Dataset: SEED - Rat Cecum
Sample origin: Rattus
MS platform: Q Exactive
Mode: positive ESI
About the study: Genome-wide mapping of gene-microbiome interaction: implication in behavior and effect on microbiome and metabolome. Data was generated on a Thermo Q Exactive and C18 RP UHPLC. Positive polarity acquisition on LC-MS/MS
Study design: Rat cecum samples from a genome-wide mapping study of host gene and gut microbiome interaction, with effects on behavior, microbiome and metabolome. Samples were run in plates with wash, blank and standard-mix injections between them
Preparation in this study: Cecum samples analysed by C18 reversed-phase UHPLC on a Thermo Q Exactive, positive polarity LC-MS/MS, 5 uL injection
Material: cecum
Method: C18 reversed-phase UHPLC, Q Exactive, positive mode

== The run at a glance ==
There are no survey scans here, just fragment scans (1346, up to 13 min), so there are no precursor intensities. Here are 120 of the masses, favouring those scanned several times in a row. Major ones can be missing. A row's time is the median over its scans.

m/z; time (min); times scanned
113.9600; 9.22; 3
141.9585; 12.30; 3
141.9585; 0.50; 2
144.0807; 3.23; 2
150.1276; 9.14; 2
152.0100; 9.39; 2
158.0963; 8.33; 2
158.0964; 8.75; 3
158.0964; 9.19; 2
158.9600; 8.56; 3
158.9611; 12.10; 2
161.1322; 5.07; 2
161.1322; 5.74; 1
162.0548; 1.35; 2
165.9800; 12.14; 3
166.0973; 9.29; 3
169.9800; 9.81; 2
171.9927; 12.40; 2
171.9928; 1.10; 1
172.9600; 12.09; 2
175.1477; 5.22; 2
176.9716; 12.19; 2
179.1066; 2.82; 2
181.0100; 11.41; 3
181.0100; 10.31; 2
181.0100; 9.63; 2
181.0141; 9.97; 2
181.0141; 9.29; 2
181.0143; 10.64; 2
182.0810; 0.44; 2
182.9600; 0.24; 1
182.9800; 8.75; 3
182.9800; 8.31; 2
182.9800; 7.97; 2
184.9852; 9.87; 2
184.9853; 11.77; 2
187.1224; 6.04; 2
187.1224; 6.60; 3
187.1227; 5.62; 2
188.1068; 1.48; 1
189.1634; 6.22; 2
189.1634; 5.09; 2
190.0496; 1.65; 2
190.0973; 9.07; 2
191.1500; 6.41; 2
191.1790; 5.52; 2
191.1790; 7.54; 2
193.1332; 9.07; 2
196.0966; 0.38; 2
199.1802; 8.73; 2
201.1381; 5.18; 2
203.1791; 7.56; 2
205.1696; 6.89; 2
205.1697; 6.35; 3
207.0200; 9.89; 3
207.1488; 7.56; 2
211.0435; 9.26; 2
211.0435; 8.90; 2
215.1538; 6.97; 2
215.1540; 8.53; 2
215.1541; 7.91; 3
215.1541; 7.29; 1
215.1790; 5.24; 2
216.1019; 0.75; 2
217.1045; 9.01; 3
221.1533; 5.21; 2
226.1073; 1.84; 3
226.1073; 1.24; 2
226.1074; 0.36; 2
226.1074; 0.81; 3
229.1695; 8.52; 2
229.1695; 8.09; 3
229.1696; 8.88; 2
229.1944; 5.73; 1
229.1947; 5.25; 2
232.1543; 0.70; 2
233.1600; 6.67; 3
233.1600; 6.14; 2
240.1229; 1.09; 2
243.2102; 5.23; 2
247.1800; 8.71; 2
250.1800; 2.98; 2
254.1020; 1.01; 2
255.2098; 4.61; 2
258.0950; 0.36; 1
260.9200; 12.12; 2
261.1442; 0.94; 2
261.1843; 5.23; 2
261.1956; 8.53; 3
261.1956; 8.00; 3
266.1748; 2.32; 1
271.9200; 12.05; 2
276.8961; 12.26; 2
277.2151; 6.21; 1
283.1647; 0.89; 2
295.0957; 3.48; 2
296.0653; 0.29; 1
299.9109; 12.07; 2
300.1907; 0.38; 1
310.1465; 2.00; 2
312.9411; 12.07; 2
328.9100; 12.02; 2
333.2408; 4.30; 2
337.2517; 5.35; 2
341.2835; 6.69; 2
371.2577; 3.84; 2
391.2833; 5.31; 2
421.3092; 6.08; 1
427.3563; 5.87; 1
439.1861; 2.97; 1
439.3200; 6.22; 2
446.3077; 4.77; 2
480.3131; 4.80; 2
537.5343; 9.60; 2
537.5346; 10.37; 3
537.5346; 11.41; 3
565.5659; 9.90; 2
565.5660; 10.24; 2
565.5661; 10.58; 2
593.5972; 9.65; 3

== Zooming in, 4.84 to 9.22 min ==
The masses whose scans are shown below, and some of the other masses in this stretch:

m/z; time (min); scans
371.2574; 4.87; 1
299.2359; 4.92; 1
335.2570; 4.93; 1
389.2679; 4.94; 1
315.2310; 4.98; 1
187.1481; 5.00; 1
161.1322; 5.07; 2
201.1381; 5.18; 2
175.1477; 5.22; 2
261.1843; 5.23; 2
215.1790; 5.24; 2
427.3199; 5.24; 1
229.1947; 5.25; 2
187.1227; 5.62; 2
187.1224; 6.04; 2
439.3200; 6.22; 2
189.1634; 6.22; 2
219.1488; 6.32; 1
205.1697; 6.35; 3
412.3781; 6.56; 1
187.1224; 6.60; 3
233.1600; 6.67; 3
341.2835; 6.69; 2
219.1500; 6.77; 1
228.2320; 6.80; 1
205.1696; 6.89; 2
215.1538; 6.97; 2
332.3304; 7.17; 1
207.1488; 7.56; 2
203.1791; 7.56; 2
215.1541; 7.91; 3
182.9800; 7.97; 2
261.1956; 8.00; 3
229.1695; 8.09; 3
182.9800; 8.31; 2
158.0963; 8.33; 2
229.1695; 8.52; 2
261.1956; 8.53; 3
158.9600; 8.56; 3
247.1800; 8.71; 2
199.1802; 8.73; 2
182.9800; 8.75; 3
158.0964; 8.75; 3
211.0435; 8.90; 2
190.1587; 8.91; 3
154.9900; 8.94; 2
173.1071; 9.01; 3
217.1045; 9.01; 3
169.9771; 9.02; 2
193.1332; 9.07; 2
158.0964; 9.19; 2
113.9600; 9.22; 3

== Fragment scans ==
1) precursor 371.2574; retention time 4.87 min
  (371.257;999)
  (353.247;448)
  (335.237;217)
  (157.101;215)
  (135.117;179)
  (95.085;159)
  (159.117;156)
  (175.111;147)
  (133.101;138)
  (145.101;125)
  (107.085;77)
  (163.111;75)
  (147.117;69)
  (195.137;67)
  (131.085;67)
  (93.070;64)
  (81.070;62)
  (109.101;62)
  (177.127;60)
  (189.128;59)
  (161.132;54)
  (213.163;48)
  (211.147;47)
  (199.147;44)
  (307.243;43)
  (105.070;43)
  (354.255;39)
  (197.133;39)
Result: Level 3: related to the [M+H-H2O]+ ion of 9-acetyl-17-hydroxy-10,14-dimethyl-20-oxahexacyclo[11.9.0.0<2,10>.0<4,9>.0<14, 19>.0<19,21>]docosane, CC(=O)C12CCCCC1CC1C3CC4OC45CC(O)CCC5(C)C3CCC12C, with +O -CH2 (+1.9793 Da). That gives C24H35O3+. Treat the relationship as a lead only.
Peak assignments: 371.257 precursor; 353.247 C24H33O2+; 335.237 C24H31O+; 213.163 C16H21+; 211.147 C16H19+; 199.147 C15H19+; 197.133 C15H17+; 189.128 C13H17O+; 177.127 C12H17O+; 175.111 C12H15O+; 163.111 C11H15O+; 161.132 C12H17+; 159.117 C12H15+; 157.101 C12H13+; 147.117 C11H15+; 145.101 C11H13+; 135.117 C10H15+; 133.101 C10H13+; 131.085 C10H11+; 109.101 C8H13+; 107.085 C8H11+; 105.070 C8H9+; 95.085 C7H11+; 93.070 C7H9+; 81.070 C6H9+

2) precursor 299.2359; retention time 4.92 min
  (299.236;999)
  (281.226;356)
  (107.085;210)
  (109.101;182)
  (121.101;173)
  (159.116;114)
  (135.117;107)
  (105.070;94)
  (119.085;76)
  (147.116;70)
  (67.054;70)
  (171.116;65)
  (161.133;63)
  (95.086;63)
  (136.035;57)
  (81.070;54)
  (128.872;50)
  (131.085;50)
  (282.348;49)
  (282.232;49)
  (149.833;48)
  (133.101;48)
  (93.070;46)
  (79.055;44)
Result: Ion formula C21H31O+; adduct and structure open. Estimated probability 1.00. Likely class: Steroids and steroid derivatives.
Peak assignments: 299.236 precursor; 281.226 C21H29+; 171.116 C13H15+; 161.133 C12H17+; 159.116 C12H15+; 147.116 C11H15+; 135.117 C10H15+; 133.101 C10H13+; 131.085 C10H11+; 121.101 C9H13+; 119.085 C9H11+; 109.101 C8H13+; 107.085 C8H11+; 105.070 C8H9+; 95.086 C7H11+; 93.070 C7H9+; 81.070 C6H9+; 79.055 C6H7+; 67.054 C5H7+

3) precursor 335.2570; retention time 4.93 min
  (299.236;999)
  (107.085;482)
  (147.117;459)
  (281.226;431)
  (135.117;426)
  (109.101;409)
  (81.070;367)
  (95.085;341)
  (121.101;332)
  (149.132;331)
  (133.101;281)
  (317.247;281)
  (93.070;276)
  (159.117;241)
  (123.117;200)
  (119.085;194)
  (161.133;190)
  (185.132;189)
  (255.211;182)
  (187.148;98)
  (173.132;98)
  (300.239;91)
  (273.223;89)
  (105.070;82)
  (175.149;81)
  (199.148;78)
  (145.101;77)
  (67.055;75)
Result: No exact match. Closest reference: Androstane-3,17-diol, CC12CCC3C(CCC4CC(O)CCC43C)C1CCC2O ([M+H]+ 293.2475), shifted by +42.0106 (+C2H2O). Formula C21H34O3, [M+H]+. The scaffold is a hypothesis.
Peak assignments: 317.247 C21H33O2+; 299.236 C21H31O+; 187.148 C14H19+; 173.132 C13H17+; 161.133 C12H17+; 159.117 C12H15+; 149.132 C11H17+; 147.117 C11H15+; 145.101 C11H13+; 135.117 C10H15+; 133.101 C10H13+; 123.117 C9H15+; 121.101 C9H13+; 119.085 C9H11+; 109.101 C8H13+; 107.085 C8H11+; 105.070 C8H9+; 95.085 C7H11+; 93.070 C7H9+; 81.070 C6H9+; 67.055 C5H7+

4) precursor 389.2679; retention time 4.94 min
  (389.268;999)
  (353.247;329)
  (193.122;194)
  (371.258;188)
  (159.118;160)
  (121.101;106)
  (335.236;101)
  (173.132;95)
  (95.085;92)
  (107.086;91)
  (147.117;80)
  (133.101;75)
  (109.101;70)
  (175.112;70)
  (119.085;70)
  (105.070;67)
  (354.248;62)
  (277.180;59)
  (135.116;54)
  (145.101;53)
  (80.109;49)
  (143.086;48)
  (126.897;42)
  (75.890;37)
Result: Ion formula C24H37O4+; adduct and structure open. Estimated probability 1.00. Likely class: Steroids and steroid derivatives.
Peak assignments: 389.268 precursor; 371.258 C24H35O3+; 353.247 C24H33O2+; 335.236 C24H31O+; 277.180 C17H25O3+; 193.122 C12H17O2+; 175.112 C12H15O+; 173.132 C13H17+; 159.118 C12H15+; 147.117 C11H15+; 145.101 C11H13+; 143.086 C11H11+; 135.116 C10H15+; 133.101 C10H13+; 121.101 C9H13+; 119.085 C9H11+; 109.101 C8H13+; 107.086 C8H11+; 105.070 C8H9+; 95.085 C7H11+

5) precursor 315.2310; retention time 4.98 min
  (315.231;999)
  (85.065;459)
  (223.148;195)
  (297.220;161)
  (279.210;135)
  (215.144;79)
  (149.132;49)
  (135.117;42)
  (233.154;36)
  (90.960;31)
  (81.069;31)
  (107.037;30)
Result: Ion formula C21H31O2+; adduct and structure open. Estimated probability 1.00. Likely class: Steroids and steroid derivatives.
Peak assignments: 315.231 precursor; 297.220 C21H29O+; 279.210 C21H27+; 233.154 C15H21O2+; 215.144 C15H19O+; 149.132 C11H17+; 135.117 C10H15+; 85.065 C5H9O+; 81.069 C6H9+

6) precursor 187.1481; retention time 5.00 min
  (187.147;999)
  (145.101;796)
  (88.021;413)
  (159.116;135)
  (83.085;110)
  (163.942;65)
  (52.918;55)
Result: Ion formula C14H19+; adduct and structure open. Estimated probability 1.00.
Peak assignments: 187.147 precursor; 159.116 C12H15+; 145.101 C11H13+; 83.085 C6H11+

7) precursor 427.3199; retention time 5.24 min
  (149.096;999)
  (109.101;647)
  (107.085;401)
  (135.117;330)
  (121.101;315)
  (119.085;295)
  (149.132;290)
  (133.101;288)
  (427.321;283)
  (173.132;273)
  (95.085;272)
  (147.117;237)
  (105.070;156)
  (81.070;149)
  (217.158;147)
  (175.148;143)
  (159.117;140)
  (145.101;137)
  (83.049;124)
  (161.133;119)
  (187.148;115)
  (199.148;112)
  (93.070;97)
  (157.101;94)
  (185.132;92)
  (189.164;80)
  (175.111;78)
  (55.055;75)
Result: Ion formula C28H43O3+; adduct and structure open. Estimated probability 1.00.
Peak assignments: 427.321 precursor; 217.158 C15H21O+; 199.148 C15H19+; 189.164 C14H21+; 187.148 C14H19+; 185.132 C14H17+; 175.148 C13H19+; 175.111 C12H15O+; 173.132 C13H17+; 161.133 C12H17+; 159.117 C12H15+; 157.101 C12H13+; 149.132 C11H17+; 149.096 C10H13O+; 147.117 C11H15+; 145.101 C11H13+; 135.117 C10H15+; 133.101 C10H13+; 121.101 C9H13+; 119.085 C9H11+; 109.101 C8H13+; 107.085 C8H11+; 105.070 C8H9+; 95.085 C7H11+; 93.070 C7H9+; 83.049 C5H7O+; 81.070 C6H9+; 55.055 C4H7+

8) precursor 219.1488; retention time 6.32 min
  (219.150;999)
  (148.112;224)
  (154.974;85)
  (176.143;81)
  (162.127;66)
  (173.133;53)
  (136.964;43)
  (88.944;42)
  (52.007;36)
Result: C13H19N2O+; most likely C13H18N2O as [M+H]+. No structure assigned. Estimated probability 0.93.
Peak assignments: 219.150 precursor; 176.143 C12H18N+; 162.127 C11H16N+; 148.112 C10H14N+

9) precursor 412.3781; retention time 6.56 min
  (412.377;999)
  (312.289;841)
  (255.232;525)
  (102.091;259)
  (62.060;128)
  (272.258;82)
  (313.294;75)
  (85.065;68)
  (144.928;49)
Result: C25H50NO3+; most likely C25H49NO3 as [M+H]+. No structure assigned. Estimated probability 0.89. Likely class: Fatty Acyls.
Chance of each structure for C25H49NO3 [M+H]+: CCCCCCCCCCCCCC(=O)OCCN1C(C)(C)CC(O)CC1(C)C (in silico) 0.18; none of these 0.82
Peak assignments: 412.377 precursor; 312.289 C19H38NO2+; 272.258 C16H34NO2+; 255.232 C16H31O2+; 102.091 C5H12NO+; 85.065 C5H9O+; 62.060 C2H8NO+

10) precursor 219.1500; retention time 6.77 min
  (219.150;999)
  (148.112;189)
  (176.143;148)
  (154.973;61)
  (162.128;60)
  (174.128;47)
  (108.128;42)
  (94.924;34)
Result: C13H19N2O+; most likely C13H18N2O as [M+H]+. No structure assigned. Estimated probability 0.97.
Peak assignments: 219.150 precursor; 176.143 C12H18N+; 174.128 C12H16N+; 162.128 C11H16N+; 148.112 C10H14N+

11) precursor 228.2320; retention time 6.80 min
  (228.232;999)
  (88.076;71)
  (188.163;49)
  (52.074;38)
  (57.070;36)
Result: C14H30NO+; most likely C14H29NO as [M+H]+. No structure assigned. Estimated probability 0.93.
Chance of each structure for C14H29NO [M+H]+: Tetradecanamide, CCCCCCCCCCCCCC(N)=O 0.47; 4-decylmorpholine, CCCCCCCCCCN1CCOCC1 0.09; N-dodecylacetamide, CCCCCCCCCCCCNC(C)=O 0.04; CC(=O)NCCCCCCCCCC(C)C (in silico) 0.03; none of these 0.37
Peak assignments: 228.232 precursor; 88.076 C4H10NO+; 57.070 C4H9+

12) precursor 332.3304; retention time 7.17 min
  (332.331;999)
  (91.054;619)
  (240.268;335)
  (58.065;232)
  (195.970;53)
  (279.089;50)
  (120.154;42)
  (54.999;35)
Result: Ion formula C23H42N+; adduct and structure open. Estimated probability 1.00. Likely class: Benzene and substituted derivatives.
Peak assignments: 332.331 precursor; 240.268 C16H34N+; 91.054 C7H7+; 58.065 C3H8N+

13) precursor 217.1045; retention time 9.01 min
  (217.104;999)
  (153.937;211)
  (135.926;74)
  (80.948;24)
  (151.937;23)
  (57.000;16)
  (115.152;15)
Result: Reads as inorganic or metal-containing ion. Estimated probability 0.80.

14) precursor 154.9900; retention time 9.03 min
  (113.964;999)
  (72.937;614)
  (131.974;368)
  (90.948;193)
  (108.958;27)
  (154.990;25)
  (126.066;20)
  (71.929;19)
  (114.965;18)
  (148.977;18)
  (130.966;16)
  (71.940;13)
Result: Reads as inorganic or metal-containing ion. Estimated probability 0.80.

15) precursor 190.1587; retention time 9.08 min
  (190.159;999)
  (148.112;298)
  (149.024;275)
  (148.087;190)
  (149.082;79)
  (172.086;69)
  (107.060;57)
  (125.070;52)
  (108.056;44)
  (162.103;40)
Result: Ion formula C13H20N+; adduct and structure open. A better scan would help confirm this.

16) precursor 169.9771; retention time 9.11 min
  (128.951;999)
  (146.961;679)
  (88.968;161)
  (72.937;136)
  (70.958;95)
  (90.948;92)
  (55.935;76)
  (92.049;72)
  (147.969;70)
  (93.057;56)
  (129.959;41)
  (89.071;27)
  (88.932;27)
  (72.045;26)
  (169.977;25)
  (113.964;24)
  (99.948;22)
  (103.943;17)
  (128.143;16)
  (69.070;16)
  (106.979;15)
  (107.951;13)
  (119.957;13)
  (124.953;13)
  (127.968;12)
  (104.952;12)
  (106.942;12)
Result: Reads as inorganic or metal-containing ion. Estimated probability 0.80.

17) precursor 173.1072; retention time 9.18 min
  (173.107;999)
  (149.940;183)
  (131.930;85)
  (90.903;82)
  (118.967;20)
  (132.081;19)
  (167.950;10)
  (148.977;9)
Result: Reads as inorganic or metal-containing ion. Estimated probability 0.80.

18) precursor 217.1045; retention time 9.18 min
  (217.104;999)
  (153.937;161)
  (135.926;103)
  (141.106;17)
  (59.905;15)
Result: Reads as inorganic or metal-containing ion. A better scan would help confirm this. Estimated probability 0.78.

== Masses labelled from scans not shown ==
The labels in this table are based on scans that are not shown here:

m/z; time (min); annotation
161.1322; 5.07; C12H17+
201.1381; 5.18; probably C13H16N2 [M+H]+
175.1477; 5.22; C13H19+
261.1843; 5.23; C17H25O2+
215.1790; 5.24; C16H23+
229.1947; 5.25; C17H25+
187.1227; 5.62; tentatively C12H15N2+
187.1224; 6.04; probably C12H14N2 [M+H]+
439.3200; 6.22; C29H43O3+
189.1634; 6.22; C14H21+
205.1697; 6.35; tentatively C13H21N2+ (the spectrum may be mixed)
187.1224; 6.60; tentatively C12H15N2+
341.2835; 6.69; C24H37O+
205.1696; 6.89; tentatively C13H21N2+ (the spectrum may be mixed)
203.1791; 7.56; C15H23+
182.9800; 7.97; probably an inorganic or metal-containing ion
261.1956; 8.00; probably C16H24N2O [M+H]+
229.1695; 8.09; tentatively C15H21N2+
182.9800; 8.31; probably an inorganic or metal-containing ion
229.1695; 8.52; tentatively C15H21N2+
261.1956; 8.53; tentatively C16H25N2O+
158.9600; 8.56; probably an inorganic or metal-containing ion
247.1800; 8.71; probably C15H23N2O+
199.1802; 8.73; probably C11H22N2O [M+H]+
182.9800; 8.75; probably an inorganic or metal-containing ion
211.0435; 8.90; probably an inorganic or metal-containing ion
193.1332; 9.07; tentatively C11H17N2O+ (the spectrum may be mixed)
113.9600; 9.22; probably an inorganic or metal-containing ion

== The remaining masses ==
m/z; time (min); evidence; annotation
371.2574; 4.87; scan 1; C24H35O3+
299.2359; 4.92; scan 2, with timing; probably [M+H-2H2O]+ of the molecule that gives 335.2570 (C21H34O3)
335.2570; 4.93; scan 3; probably C21H34O3 [M+H]+
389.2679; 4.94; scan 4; C24H37O4+
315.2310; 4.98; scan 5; C21H31O2+
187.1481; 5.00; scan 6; C14H19+
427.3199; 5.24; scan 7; C28H43O3+
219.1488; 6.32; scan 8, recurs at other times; probably C13H18N2O [M+H]+ (perhaps background, or a peak's tail)
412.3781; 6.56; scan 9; probably C25H49NO3 [M+H]+
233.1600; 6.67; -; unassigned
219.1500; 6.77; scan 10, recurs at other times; probably C13H18N2O [M+H]+ (perhaps background, or a peak's tail)
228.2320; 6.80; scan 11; probably C14H29NO [M+H]+
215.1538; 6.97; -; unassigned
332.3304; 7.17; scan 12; C23H42N+
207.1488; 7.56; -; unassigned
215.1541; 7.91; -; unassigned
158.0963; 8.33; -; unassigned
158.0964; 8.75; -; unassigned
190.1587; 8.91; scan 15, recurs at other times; probably C13H20N+ (perhaps background, or a peak's tail)
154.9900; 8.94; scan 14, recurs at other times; probably an inorganic or metal-containing ion (perhaps background, or a peak's tail)
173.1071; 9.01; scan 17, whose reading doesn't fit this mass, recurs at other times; unassigned (perhaps background, or a peak's tail)
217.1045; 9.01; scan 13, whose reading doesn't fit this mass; unassigned
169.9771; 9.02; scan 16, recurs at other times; probably an inorganic or metal-containing ion (perhaps background, or a peak's tail)
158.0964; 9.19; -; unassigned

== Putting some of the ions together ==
- At 4.93 min, 2 masses probably come from one molecule, C21H34O3: 335.2570 [M+H]+ and 299.2359 [M+H-2H2O]+.